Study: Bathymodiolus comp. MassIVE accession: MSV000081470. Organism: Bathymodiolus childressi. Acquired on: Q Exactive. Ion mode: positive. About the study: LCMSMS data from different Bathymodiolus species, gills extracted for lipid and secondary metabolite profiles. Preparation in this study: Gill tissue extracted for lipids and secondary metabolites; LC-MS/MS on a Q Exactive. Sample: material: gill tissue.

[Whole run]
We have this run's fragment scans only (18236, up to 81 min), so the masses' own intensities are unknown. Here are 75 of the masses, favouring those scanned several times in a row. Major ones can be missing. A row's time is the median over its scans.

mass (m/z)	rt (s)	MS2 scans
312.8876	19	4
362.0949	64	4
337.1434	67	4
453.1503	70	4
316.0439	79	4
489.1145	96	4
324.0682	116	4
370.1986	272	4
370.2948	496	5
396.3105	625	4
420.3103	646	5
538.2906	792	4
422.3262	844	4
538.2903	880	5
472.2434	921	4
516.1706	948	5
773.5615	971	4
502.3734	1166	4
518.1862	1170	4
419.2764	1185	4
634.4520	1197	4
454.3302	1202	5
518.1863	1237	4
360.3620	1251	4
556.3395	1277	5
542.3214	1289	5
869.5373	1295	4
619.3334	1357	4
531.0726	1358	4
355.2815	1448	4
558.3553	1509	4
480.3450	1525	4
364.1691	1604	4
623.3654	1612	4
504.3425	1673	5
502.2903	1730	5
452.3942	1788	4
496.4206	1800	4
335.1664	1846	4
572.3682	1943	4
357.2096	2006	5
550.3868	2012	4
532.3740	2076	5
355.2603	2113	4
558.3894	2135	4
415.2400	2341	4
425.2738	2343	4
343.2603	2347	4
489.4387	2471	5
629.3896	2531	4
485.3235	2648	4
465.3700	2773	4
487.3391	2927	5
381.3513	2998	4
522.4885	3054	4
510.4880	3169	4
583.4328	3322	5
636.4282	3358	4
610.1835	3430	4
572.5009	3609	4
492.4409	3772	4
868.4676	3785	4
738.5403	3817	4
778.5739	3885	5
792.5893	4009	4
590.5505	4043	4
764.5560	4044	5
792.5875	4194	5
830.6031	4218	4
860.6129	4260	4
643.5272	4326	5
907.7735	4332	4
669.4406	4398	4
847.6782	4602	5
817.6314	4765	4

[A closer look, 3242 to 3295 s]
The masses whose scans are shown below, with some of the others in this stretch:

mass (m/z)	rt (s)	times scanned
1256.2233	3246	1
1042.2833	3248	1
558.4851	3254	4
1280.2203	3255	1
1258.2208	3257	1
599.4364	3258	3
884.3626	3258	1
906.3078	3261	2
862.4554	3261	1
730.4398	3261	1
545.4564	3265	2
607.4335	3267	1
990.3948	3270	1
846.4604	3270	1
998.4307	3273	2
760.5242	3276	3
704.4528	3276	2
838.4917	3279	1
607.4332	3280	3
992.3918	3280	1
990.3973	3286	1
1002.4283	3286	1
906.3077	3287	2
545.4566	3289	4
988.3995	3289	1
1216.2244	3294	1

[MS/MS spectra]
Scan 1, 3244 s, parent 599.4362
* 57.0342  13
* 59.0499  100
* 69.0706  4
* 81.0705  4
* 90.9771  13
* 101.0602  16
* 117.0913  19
[M+H]+ of C30H62O11; a weak lead is CC(O)COC(C)COC(C)COC(C)COC(C)COCC(C)OCC(C)OCC(C)OCC(C)OCC(C)O or something close to it. Likely class: Organooxygen compounds.

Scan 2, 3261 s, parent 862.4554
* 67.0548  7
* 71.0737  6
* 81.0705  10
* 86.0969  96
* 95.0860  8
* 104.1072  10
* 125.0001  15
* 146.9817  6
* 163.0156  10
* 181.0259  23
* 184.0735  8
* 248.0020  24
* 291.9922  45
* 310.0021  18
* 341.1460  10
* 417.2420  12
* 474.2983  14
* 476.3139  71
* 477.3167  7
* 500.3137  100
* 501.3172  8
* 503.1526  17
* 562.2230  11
Low-mass fragments fit 104.1072 C5H14NO+, 95.0860 C7H11+, 86.0969 C5H12N+, 81.0705 C6H9+, 67.0548 C5H7+.

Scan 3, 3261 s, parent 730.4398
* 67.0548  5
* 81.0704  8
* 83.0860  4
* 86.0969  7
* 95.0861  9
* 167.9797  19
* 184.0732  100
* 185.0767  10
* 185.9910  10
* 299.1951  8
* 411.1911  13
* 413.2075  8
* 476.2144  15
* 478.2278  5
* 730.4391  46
Low-mass fragments fit 95.0861 C7H11+, 86.0969 C5H12N+, 81.0704 C6H9+, 67.0548 C5H7+.

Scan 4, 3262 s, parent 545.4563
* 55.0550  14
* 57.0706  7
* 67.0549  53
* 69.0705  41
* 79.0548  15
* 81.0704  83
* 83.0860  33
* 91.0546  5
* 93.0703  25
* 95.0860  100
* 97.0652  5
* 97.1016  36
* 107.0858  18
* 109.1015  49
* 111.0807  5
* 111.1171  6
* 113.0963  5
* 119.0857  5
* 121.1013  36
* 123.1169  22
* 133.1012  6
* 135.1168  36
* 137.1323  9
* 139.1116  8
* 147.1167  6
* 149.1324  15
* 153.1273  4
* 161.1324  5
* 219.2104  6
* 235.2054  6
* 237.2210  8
Assigned product ions: 95.0860 C7H11+, 81.0704 C6H9+. Tentative composition C35H61O4+.

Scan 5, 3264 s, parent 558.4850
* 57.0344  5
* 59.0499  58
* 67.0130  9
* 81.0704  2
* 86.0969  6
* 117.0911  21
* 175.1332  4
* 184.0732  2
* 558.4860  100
Probably Cer 34:2;O2, C34H65NO3, as [M+Na]+. Another ion of the same compound would help confirm this.

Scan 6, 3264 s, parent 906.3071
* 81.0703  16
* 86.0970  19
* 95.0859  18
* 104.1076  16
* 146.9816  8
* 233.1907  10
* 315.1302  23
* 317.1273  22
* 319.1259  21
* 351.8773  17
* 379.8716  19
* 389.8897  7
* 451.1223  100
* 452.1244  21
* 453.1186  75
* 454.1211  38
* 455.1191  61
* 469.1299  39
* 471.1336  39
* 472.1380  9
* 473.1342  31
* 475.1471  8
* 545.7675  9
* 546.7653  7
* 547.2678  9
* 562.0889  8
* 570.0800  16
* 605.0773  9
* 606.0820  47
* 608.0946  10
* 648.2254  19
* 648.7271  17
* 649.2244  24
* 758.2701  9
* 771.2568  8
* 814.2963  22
Low-mass fragments fit 104.1076 C5H14NO+, 95.0859 C7H11+, 86.0970 C5H12N+, 81.0703 C6H9+. Commonly read as 104.1076 (choline), 86.0970 (leucine or isoleucine immonium), though other structures fit.

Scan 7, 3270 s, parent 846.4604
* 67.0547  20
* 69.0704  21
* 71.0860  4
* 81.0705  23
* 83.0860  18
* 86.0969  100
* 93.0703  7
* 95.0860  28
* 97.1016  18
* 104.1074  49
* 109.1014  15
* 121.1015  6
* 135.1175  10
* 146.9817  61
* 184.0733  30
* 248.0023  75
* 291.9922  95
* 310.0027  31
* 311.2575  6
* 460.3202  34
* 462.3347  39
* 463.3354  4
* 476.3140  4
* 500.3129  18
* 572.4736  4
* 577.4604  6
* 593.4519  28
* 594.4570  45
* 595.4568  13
Low-mass fragments fit 104.1074 C5H14NO+, 95.0860 C7H11+, 86.0969 C5H12N+, 81.0705 C6H9+, 69.0704 C5H9+. Commonly read as 104.1074 (choline), though other structures fit.

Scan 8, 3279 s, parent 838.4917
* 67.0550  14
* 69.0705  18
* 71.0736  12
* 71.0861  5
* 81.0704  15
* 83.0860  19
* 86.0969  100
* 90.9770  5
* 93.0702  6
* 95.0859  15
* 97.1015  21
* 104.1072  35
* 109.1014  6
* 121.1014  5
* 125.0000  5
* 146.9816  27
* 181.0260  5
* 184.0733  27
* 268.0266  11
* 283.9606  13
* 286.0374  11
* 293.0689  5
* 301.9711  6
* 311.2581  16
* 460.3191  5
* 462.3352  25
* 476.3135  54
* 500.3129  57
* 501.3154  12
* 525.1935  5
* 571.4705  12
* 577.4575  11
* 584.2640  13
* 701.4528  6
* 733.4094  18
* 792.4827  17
Low-mass fragments fit 104.1072 C5H14NO+, 97.1015 C7H13+, 86.0969 C5H12N+, 83.0860 C6H11+, 69.0705 C5H9+. Commonly read as 104.1072 (choline), though other structures fit.

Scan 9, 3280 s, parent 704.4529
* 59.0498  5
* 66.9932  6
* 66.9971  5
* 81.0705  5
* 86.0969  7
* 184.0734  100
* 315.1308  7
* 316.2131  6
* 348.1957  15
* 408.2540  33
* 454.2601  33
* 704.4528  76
Low-mass fragments fit 86.0969 C5H12N+, 81.0705 C6H9+, 59.0498 C3H7O+.

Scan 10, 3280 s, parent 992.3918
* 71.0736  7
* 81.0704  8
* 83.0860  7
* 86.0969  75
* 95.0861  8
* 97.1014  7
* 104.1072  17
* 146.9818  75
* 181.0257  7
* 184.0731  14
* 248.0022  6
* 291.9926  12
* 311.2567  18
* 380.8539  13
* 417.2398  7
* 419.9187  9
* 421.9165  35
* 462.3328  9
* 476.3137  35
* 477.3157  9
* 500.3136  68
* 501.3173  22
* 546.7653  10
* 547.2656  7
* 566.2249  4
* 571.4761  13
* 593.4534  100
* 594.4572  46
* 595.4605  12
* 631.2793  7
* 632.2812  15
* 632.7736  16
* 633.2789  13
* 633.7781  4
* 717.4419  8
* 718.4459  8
Low-mass fragments fit 104.1072 C5H14NO+, 95.0861 C7H11+, 86.0969 C5H12N+, 83.0860 C6H11+, 81.0704 C6H9+. Commonly read as 104.1072 (choline), though other structures fit.

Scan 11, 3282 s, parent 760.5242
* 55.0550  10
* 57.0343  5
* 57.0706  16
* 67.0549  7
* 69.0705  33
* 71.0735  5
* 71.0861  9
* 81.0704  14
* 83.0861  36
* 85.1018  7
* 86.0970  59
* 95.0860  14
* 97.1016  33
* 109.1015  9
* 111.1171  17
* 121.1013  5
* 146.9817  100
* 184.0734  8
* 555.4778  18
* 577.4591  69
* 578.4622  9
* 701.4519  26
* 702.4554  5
Mass differences fit C3H9N to 701.4519. Ion C42H76NNaO7P+, likely [M+Na]+ of C42H76NO7P; structure open. Likely class: Glycerophospholipids.

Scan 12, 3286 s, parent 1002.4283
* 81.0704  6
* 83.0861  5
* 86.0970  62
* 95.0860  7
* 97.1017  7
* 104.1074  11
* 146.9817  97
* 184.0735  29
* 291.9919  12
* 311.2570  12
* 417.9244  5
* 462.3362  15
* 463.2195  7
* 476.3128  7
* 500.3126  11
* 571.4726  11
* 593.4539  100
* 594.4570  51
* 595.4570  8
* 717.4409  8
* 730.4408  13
Low-mass fragments fit 104.1074 C5H14NO+, 97.1017 C7H13+, 95.0860 C7H11+, 86.0970 C5H12N+, 81.0704 C6H9+.

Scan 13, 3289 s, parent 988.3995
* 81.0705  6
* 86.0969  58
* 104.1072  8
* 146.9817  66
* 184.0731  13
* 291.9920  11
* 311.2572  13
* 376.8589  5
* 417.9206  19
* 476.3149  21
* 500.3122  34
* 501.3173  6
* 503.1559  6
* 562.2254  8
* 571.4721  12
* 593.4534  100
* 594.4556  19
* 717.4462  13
Low-mass fragments fit 104.1072 C5H14NO+, 86.0969 C5H12N+, 81.0705 C6H9+.

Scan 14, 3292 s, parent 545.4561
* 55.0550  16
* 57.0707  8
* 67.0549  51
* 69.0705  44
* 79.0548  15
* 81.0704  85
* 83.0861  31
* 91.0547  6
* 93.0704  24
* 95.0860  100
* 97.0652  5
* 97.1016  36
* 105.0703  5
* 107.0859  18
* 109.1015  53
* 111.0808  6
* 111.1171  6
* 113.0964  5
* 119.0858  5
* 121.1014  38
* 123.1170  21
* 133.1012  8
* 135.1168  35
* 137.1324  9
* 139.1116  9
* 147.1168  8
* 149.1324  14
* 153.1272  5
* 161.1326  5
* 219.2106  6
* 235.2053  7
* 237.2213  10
Fragments: 109.1015 C8H13+, 95.0860 C7H11+, 81.0704 C6H9+, 67.0549 C5H7+. Tentative composition C35H61O4+.

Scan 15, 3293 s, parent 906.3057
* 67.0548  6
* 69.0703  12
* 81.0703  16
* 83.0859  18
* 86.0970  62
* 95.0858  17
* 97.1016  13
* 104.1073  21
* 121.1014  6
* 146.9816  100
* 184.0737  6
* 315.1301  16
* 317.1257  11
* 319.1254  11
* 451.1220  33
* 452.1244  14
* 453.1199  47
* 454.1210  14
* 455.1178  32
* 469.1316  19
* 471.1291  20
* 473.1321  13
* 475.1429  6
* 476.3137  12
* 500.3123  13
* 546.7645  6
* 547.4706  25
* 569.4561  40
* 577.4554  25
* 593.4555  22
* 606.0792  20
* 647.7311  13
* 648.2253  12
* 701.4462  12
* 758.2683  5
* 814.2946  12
Low-mass fragments fit 104.1073 C5H14NO+, 95.0858 C7H11+, 86.0970 C5H12N+, 83.0859 C6H11+, 81.0703 C6H9+. Commonly read as 104.1073 (choline), though other structures fit.

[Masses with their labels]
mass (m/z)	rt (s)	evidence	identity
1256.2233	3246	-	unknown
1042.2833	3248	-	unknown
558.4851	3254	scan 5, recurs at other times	likely Cer 34:2;O2, C34H65NO3 [M+Na]+ (perhaps background, or a peak's tail)
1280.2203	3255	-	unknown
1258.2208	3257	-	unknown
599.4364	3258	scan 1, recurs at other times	tentatively CC(O)COC(C)COC(C)COC(C)COC(C)COCC(C)OCC(C)OCC(C)OCC(C)OCC(C)O or an isomer, C30H62O11 [M+H]+, usually a lab contaminant (perhaps background, or a peak's tail)
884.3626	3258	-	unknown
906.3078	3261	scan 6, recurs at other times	unknown (perhaps background, or a peak's tail)
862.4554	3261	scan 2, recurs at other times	unknown (perhaps background, or a peak's tail)
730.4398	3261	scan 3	unknown
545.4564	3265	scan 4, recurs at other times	tentatively C35H61O4+ (perhaps background, or a peak's tail)
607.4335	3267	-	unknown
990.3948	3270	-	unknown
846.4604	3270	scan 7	unknown
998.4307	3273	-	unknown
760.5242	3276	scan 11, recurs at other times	probably C42H76NO7P [M+Na]+ (perhaps background, or a peak's tail)
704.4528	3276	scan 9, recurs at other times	unknown (perhaps background, or a peak's tail)
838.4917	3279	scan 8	unknown
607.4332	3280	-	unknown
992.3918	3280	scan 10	unknown
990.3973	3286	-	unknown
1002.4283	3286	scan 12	unknown
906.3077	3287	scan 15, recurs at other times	unknown (perhaps background, or a peak's tail)
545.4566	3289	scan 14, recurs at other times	tentatively C35H61O4+ (perhaps background, or a peak's tail)
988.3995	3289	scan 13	unknown
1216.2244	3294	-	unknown